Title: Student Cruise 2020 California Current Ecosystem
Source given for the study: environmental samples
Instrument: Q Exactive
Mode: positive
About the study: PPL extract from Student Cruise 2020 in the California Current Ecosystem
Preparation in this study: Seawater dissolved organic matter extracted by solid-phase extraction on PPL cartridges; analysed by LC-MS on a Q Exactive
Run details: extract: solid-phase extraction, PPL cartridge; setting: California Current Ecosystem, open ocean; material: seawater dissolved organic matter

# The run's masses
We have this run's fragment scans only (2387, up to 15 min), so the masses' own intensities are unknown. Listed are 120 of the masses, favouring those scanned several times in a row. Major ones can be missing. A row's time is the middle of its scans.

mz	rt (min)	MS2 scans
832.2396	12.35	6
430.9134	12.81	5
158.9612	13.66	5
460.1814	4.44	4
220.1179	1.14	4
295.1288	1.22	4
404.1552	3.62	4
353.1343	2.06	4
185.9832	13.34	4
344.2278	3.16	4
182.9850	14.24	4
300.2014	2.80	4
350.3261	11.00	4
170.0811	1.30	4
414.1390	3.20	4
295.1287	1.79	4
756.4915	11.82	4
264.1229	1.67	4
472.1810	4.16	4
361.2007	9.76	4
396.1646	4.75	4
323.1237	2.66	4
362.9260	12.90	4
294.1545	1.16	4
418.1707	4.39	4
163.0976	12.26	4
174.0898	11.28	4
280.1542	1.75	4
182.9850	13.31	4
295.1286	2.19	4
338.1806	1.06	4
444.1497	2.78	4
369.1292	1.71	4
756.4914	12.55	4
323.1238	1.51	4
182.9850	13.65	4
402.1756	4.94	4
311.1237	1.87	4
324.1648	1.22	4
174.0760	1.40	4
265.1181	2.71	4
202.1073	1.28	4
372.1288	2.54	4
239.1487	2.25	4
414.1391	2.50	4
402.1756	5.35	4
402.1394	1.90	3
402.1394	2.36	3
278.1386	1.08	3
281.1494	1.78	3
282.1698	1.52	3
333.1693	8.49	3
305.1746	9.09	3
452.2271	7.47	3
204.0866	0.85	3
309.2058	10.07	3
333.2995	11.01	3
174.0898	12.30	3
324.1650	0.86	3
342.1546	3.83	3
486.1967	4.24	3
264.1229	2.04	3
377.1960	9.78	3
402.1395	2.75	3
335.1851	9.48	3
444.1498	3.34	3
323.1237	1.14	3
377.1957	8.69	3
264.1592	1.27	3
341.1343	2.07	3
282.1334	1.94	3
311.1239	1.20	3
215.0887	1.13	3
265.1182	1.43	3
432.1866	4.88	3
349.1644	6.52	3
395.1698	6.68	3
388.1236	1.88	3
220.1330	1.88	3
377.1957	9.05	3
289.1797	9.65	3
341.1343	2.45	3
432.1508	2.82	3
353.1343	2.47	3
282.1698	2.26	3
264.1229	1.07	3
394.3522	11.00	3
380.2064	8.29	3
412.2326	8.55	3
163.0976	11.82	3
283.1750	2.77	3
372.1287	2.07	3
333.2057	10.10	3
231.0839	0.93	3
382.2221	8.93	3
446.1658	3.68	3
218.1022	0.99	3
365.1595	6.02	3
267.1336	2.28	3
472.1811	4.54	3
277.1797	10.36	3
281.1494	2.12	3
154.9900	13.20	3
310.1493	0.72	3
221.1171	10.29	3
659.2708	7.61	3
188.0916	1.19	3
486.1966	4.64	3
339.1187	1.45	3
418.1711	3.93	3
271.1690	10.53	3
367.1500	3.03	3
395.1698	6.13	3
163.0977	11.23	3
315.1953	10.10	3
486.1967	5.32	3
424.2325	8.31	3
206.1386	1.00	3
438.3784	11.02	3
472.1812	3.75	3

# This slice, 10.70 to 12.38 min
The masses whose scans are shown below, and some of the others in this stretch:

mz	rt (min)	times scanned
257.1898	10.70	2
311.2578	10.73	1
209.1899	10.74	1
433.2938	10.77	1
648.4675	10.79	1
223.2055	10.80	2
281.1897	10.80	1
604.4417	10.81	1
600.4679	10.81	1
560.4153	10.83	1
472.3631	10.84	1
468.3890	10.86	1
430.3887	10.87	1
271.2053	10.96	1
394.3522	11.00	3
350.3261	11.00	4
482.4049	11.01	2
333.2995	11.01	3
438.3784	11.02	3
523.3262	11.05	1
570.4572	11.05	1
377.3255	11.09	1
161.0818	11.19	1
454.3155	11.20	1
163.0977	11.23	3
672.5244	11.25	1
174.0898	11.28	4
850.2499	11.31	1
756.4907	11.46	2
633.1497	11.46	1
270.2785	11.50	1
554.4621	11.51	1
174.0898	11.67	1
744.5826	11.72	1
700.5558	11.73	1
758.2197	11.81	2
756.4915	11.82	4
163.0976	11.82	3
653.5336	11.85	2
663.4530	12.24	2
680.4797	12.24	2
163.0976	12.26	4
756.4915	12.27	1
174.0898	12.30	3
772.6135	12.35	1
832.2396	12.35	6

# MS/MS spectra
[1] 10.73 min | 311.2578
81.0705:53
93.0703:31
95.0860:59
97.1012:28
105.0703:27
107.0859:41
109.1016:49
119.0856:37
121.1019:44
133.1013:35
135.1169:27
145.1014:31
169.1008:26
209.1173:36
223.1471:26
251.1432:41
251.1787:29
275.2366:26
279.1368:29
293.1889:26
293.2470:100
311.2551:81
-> The ion is C19H35O3+.
Peak assignments:
81.0705 = C6H9+
93.0703 = C7H9+
95.0860 = C7H11+
97.1012 = C7H13+
105.0703 = C8H9+
107.0859 = C8H11+
109.1016 = C8H13+
119.0856 = C9H11+
121.1019 = C9H13+
133.1013 = C10H13+
135.1169 = C10H15+
145.1014 = C11H13+
275.2366 = C19H31O+ (loss of 2 H2O)
293.2470 = C19H33O2+ (loss of H2O)
311.2551 = precursor

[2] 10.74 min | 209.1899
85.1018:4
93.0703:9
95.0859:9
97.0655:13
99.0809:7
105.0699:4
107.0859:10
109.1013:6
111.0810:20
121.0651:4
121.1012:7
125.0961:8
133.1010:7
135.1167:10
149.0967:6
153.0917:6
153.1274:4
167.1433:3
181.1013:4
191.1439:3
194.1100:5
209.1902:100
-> The ion is C14H25O+.
Peak assignments:
85.1018 = C6H13+
93.0703 = C7H9+
95.0859 = C7H11+
97.0655 = C6H9O+
99.0809 = C6H11O+
105.0699 = C8H9+
107.0859 = C8H11+
109.1013 = C8H13+
111.0810 = C7H11O+ (loss of C7H14)
121.1012 = C9H13+ (loss of C5H12O)
125.0961 = C8H13O+ (loss of C6H12)
135.1167 = C10H15+ (loss of C4H10O)
153.1274 = C10H17O+ (loss of C4H8)
167.1433 = C11H19O+ (loss of C3H6)
209.1902 = precursor

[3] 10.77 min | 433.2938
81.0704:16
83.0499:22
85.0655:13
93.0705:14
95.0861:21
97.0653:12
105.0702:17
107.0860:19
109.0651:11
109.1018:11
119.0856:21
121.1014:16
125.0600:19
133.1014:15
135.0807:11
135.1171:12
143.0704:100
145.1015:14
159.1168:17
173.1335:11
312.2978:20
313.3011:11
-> The ion is C26H41O5+.
Peak assignments:
81.0704 = C6H9+
83.0499 = C5H7O+
85.0655 = C5H9O+
93.0705 = C7H9+
95.0861 = C7H11+
97.0653 = C6H9O+
105.0702 = C8H9+
107.0860 = C8H11+
109.0651 = C7H9O+
109.1018 = C8H13+
119.0856 = C9H11+
121.1014 = C9H13+
125.0600 = C7H9O2+
133.1014 = C10H13+
135.0807 = C9H11O+
135.1171 = C10H15+
143.0704 = C7H11O3+
145.1015 = C11H13+
159.1168 = C12H15+
173.1335 = C13H17+

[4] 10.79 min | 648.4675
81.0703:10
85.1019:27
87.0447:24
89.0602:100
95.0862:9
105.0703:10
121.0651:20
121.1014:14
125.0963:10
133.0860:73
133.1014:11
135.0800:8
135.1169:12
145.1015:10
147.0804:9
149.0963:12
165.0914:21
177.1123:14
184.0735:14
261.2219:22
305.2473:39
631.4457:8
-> C34H66NO10+; most likely C34H62O10 as [M+NH4]+. No structure assigned.
Peak assignments:
81.0703 = C6H9+
85.1019 = C6H13+
87.0447 = C4H7O2+
95.0862 = C7H11+
105.0703 = C8H9+
121.0651 = C8H9O+
121.1014 = C9H13+
125.0963 = C8H13O+
133.1014 = C10H13+
135.0800 = C9H11O+
135.1169 = C10H15+
145.1015 = C11H13+
147.0804 = C10H11O+
149.0963 = C10H13O+
165.0914 = C10H13O2+
261.2219 = C18H29O+
305.2473 = C20H33O2+
631.4457 = C34H63O10+ (loss of NH3)

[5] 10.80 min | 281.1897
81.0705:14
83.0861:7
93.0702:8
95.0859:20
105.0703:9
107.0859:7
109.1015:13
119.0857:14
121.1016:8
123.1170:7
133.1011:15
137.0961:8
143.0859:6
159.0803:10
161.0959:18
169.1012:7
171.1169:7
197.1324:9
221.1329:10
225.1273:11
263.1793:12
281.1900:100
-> The ion is C20H25O+.
Peak assignments:
81.0705 = C6H9+
83.0861 = C6H11+
93.0702 = C7H9+
95.0859 = C7H11+
105.0703 = C8H9+
107.0859 = C8H11+
109.1015 = C8H13+
119.0857 = C9H11+
121.1016 = C9H13+
123.1170 = C9H15+
133.1011 = C10H13+
137.0961 = C9H13O+
143.0859 = C11H11+
159.0803 = C11H11O+
161.0959 = C11H13O+
169.1012 = C13H13+
171.1169 = C13H15+
197.1324 = C15H17+ (loss of C5H8O)
221.1329 = C17H17+ (loss of C3H8O)
225.1273 = C16H17O+ (loss of C4H8)
263.1793 = C20H23+ (loss of H2O)
281.1900 = precursor

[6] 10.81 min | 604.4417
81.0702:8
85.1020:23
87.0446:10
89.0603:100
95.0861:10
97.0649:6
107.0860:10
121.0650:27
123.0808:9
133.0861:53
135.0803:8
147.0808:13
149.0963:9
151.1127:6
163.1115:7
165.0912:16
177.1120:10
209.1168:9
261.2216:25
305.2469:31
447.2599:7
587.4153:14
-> C32H62NO9+; most likely C32H58O9 as [M+NH4]+. No structure assigned. Likely class: Phenol ethers.
Structure candidates for C32H58O9 [M+NH4]+, most likely first:
CCCCCCCCCCc1ccc(OCCOCCOCCOCCOCCOCCOCCOCCO)cc1 (in silico) 14%
other 86%
Peak assignments:
81.0702 = C6H9+
85.1020 = C6H13+
87.0446 = C4H7O2+
95.0861 = C7H11+
97.0649 = C6H9O+
107.0860 = C8H11+
121.0650 = C8H9O+
123.0808 = C8H11O+
135.0803 = C9H11O+
147.0808 = C10H11O+
149.0963 = C10H13O+
151.1127 = C10H15O+
163.1115 = C11H15O+
165.0912 = C10H13O2+
209.1168 = C12H17O3+
261.2216 = C18H29O+
447.2599 = C22H39O9+
587.4153 = C32H59O9+ (loss of NH3)

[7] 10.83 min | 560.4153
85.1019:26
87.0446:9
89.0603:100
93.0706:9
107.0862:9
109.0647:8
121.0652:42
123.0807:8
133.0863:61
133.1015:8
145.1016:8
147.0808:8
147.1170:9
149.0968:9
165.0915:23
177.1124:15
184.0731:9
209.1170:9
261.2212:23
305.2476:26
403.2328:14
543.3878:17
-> C30H58NO8+; most likely C30H54O8 as [M+NH4]+. No structure assigned.
Peak assignments:
85.1019 = C6H13+
87.0446 = C4H7O2+
93.0706 = C7H9+
107.0862 = C8H11+
109.0647 = C7H9O+
121.0652 = C8H9O+
123.0807 = C8H11O+
133.1015 = C10H13+
145.1016 = C11H13+
147.0808 = C10H11O+
147.1170 = C11H15+
149.0968 = C10H13O+
165.0915 = C10H13O2+
209.1170 = C12H17O3+
261.2212 = C18H29O+
305.2476 = C20H33O2+
403.2328 = C20H35O8+

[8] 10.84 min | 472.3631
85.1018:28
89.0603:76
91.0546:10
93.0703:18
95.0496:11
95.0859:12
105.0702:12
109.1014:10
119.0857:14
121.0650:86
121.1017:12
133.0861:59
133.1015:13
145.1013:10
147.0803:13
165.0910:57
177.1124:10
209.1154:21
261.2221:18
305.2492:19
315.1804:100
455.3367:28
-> The ion is C26H50NO6+. Likely class: Benzene and substituted derivatives.
Peak assignments:
85.1018 = C6H13+
91.0546 = C7H7+
93.0703 = C7H9+
95.0496 = C6H7O+
95.0859 = C7H11+
105.0702 = C8H9+
109.1014 = C8H13+
119.0857 = C9H11+
121.0650 = C8H9O+
121.1017 = C9H13+
133.1015 = C10H13+
145.1013 = C11H13+
147.0803 = C10H11O+
165.0910 = C10H13O2+
315.1804 = C16H27O6+
455.3367 = C26H47O6+ (loss of NH3)

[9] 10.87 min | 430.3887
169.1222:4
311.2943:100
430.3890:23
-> The ion is C25H52NO4+.
Peak assignments:
169.1222 = C10H17O2+
311.2943 = C20H39O2+
430.3890 = precursor

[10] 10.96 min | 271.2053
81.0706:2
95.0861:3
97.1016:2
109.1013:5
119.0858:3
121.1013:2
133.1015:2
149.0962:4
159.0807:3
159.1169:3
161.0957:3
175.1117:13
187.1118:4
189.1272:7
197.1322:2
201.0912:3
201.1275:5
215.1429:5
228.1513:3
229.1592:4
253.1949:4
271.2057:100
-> The ion is C19H27O+.
Peak assignments:
81.0706 = C6H9+
95.0861 = C7H11+
97.1016 = C7H13+
109.1013 = C8H13+
119.0858 = C9H11+
121.1013 = C9H13+
133.1015 = C10H13+
149.0962 = C10H13O+
159.0807 = C11H11O+
159.1169 = C12H15+
161.0957 = C11H13O+
175.1117 = C12H15O+ (loss of C7H12)
187.1118 = C13H15O+ (loss of C6H12)
189.1272 = C13H17O+ (loss of C6H10)
197.1322 = C15H17+ (loss of C4H10O)
201.1275 = C14H17O+ (loss of C5H10)
215.1429 = C15H19O+ (loss of C4H8)
228.1513 = C16H20O+•
229.1592 = C16H21O+ (loss of C3H6)
253.1949 = C19H25+ (loss of H2O)
271.2057 = precursor

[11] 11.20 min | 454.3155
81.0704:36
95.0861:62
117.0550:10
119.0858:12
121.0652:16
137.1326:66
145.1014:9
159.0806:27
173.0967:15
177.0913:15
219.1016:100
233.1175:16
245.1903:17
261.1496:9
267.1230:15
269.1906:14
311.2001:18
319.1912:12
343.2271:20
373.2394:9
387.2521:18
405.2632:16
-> C25H44NO6+; most likely C25H40O6 as [M+NH4]+. No structure assigned.
Peak assignments:
81.0704 = C6H9+
95.0861 = C7H11+
117.0550 = C5H9O3+
119.0858 = C9H11+
121.0652 = C8H9O+
137.1326 = C10H17+
145.1014 = C11H13+
159.0806 = C11H11O+
177.0913 = C11H13O2+
219.1016 = C13H15O3+
233.1175 = C14H17O3+
245.1903 = C17H25O+
267.1230 = C14H19O5+
343.2271 = C22H31O3+
373.2394 = C23H33O4+
405.2632 = C24H37O5+

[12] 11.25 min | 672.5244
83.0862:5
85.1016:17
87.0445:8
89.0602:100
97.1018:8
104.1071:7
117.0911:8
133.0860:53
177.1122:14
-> C34H74NO11+; most likely C34H70O11 as [M+NH4]+. No structure assigned. Likely class: Organooxygen compounds.
Structure candidates for C34H70O11 [M+NH4]+, most likely first:
CCCCCCCCCCCCCCOCCOCCOCCOCCOCCOCCOCCOCCOCCOCCO 50%
other 50%
Peak assignments:
83.0862 = C6H11+
85.1016 = C6H13+
87.0445 = C4H7O2+
89.0602 = C4H9O2+
97.1018 = C7H13+
117.0911 = C6H13O2+
133.0860 = C6H13O3+
177.1122 = C8H17O4+

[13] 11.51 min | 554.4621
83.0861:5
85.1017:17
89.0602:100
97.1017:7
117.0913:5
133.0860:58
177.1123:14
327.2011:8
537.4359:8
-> C29H64NO8+; most likely C29H60O8 as [M+NH4]+. No structure assigned. Likely class: Organooxygen compounds.
Structure candidates for C29H60O8 [M+NH4]+, most likely first:
CCCCCCCCCCCCCCCOCCOCCOCCOCCOCCOCCOCCO 48%
other 52%
Peak assignments:
83.0861 = C6H11+
85.1017 = C6H13+
97.1017 = C7H13+
117.0913 = C6H13O2+
327.2011 = C14H31O8+
537.4359 = C29H61O8+ (loss of NH3)

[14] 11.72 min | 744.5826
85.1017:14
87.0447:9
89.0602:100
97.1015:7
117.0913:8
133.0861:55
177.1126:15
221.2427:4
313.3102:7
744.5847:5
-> [M+NH4]+ of C38H78O12; a weak lead is CCCCCCCCCCCCCCCCOCCOCCOCCOCCOCCOCCOCCOCCOCCOCCOCCO or something close to it. Likely class: Organooxygen compounds.
Peak assignments:
85.1017 = C6H13+
87.0447 = C4H7O2+
89.0602 = C4H9O2+
97.1015 = C7H13+
117.0913 = C6H13O2+
133.0861 = C6H13O3+
177.1126 = C8H17O4+
313.3102 = C20H41O2+
744.5847 = precursor

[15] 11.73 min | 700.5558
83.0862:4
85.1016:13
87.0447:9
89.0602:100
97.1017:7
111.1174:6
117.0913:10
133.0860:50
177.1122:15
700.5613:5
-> C36H78NO11+; most likely C36H74O11 as [M+NH4]+. No structure assigned. Likely class: Organooxygen compounds.
Structure candidates for C36H74O11 [M+NH4]+, most likely first:
CCCCCCCCCCCCCCCCOCCOCCOCCOCCOCCOCCOCCOCCOCCOCCO 50%
other 50%
Peak assignments:
83.0862 = C6H11+
85.1016 = C6H13+
87.0447 = C4H7O2+
89.0602 = C4H9O2+
97.1017 = C7H13+
111.1174 = C8H15+
117.0913 = C6H13O2+
133.0860 = C6H13O3+
177.1122 = C8H17O4+
700.5613 = precursor

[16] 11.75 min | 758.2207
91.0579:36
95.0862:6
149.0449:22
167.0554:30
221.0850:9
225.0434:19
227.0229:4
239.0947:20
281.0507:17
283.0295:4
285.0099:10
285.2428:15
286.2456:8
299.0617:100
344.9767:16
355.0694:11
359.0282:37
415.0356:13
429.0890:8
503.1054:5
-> Low-mass fragments fit 149.0449 C5H9O5+, 95.0862 C7H11+.

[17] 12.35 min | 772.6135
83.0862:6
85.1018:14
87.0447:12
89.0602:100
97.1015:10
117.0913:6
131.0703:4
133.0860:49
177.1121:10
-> Likely CCCCCCCCCCCCCCCCCCOCCOCCOCCOCCOCCOCCOCCOCCOCCOCCOCCO or a close isomer (C40H82O12, [M+NH4]+). Likely class: Organooxygen compounds.
Peak assignments:
83.0862 = C6H11+
85.1018 = C6H13+
87.0447 = C4H7O2+
89.0602 = C4H9O2+
97.1015 = C7H13+
117.0913 = C6H13O2+
131.0703 = C6H11O3+
133.0860 = C6H13O3+
177.1121 = C8H17O4+

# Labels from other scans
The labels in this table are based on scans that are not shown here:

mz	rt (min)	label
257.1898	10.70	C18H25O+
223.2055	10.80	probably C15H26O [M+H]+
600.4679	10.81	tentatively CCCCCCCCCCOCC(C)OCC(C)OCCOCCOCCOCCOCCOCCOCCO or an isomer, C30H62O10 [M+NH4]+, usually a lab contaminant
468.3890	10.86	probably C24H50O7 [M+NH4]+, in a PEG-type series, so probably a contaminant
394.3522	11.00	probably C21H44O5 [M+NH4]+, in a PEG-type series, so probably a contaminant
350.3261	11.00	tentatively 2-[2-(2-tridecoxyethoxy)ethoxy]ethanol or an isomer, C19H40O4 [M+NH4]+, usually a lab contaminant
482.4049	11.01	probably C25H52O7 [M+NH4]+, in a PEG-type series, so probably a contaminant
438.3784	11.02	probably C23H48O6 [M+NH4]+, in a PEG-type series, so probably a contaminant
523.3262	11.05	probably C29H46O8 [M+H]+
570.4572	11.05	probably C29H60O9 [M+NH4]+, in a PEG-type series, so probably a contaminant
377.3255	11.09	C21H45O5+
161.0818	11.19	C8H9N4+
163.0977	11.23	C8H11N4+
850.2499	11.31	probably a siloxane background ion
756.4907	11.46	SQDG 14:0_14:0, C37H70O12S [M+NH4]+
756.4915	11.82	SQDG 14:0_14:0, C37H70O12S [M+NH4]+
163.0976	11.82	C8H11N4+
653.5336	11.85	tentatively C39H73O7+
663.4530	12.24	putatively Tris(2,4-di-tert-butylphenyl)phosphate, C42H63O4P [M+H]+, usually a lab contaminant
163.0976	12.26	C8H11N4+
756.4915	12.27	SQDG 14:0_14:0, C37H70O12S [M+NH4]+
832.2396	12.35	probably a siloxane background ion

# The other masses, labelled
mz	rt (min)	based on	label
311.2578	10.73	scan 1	C19H35O3+
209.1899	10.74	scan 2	C14H25O+
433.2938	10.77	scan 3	C26H41O5+
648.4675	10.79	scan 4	probably C34H62O10 [M+NH4]+, in a PEG-type series, so probably a contaminant
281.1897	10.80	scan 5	C20H25O+
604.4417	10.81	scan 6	probably C32H58O9 [M+NH4]+, in a PEG-type series, so probably a contaminant
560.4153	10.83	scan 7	probably C30H54O8 [M+NH4]+, in a PEG-type series, so probably a contaminant
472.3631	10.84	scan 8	C26H50NO6+, in a PEG-type series, so probably a contaminant
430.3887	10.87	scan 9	C25H52NO4+
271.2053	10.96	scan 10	C19H27O+
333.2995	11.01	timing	probably [M+H]+ of the molecule that gives 350.3261 (tentatively 2-[2-(2-tridecoxyethoxy)ethoxy]ethanol or an isomer), usually a lab contaminant
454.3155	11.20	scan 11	probably C25H40O6 [M+NH4]+
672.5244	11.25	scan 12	probably C34H70O11 [M+NH4]+
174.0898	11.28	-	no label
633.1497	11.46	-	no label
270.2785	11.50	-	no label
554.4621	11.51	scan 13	probably C29H60O8 [M+NH4]+, in a PEG-type series, so probably a contaminant
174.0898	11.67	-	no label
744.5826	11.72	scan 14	tentatively CCCCCCCCCCCCCCCCOCCOCCOCCOCCOCCOCCOCCOCCOCCOCCOCCO or an isomer, C38H78O12 [M+NH4]+, usually a lab contaminant
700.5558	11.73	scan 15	probably C36H74O11 [M+NH4]+
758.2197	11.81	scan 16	no label
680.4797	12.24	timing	probably [M+NH4]+ of the molecule that gives 663.4530 (putatively Tris(2,4-di-tert-butylphenyl)phosphate), usually a lab contaminant
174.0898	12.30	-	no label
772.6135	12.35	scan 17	likely CCCCCCCCCCCCCCCCCCOCCOCCOCCOCCOCCOCCOCCOCCOCCOCCOCCO or an isomer, C40H82O12 [M+NH4]+, usually a lab contaminant

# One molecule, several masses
- At 11.00 min, 2 masses probably come from one molecule, tentatively 2-[2-(2-tridecoxyethoxy)ethoxy]ethanol or an isomer (C19H40O4), usually a lab contaminant: 350.3261 [M+NH4]+ and 333.2995 [M+H]+.
- At 12.24 min, 2 masses probably come from one molecule, putatively Tris(2,4-di-tert-butylphenyl)phosphate (C42H63O4P), usually a lab contaminant: 663.4530 [M+H]+ and 680.4797 [M+NH4]+.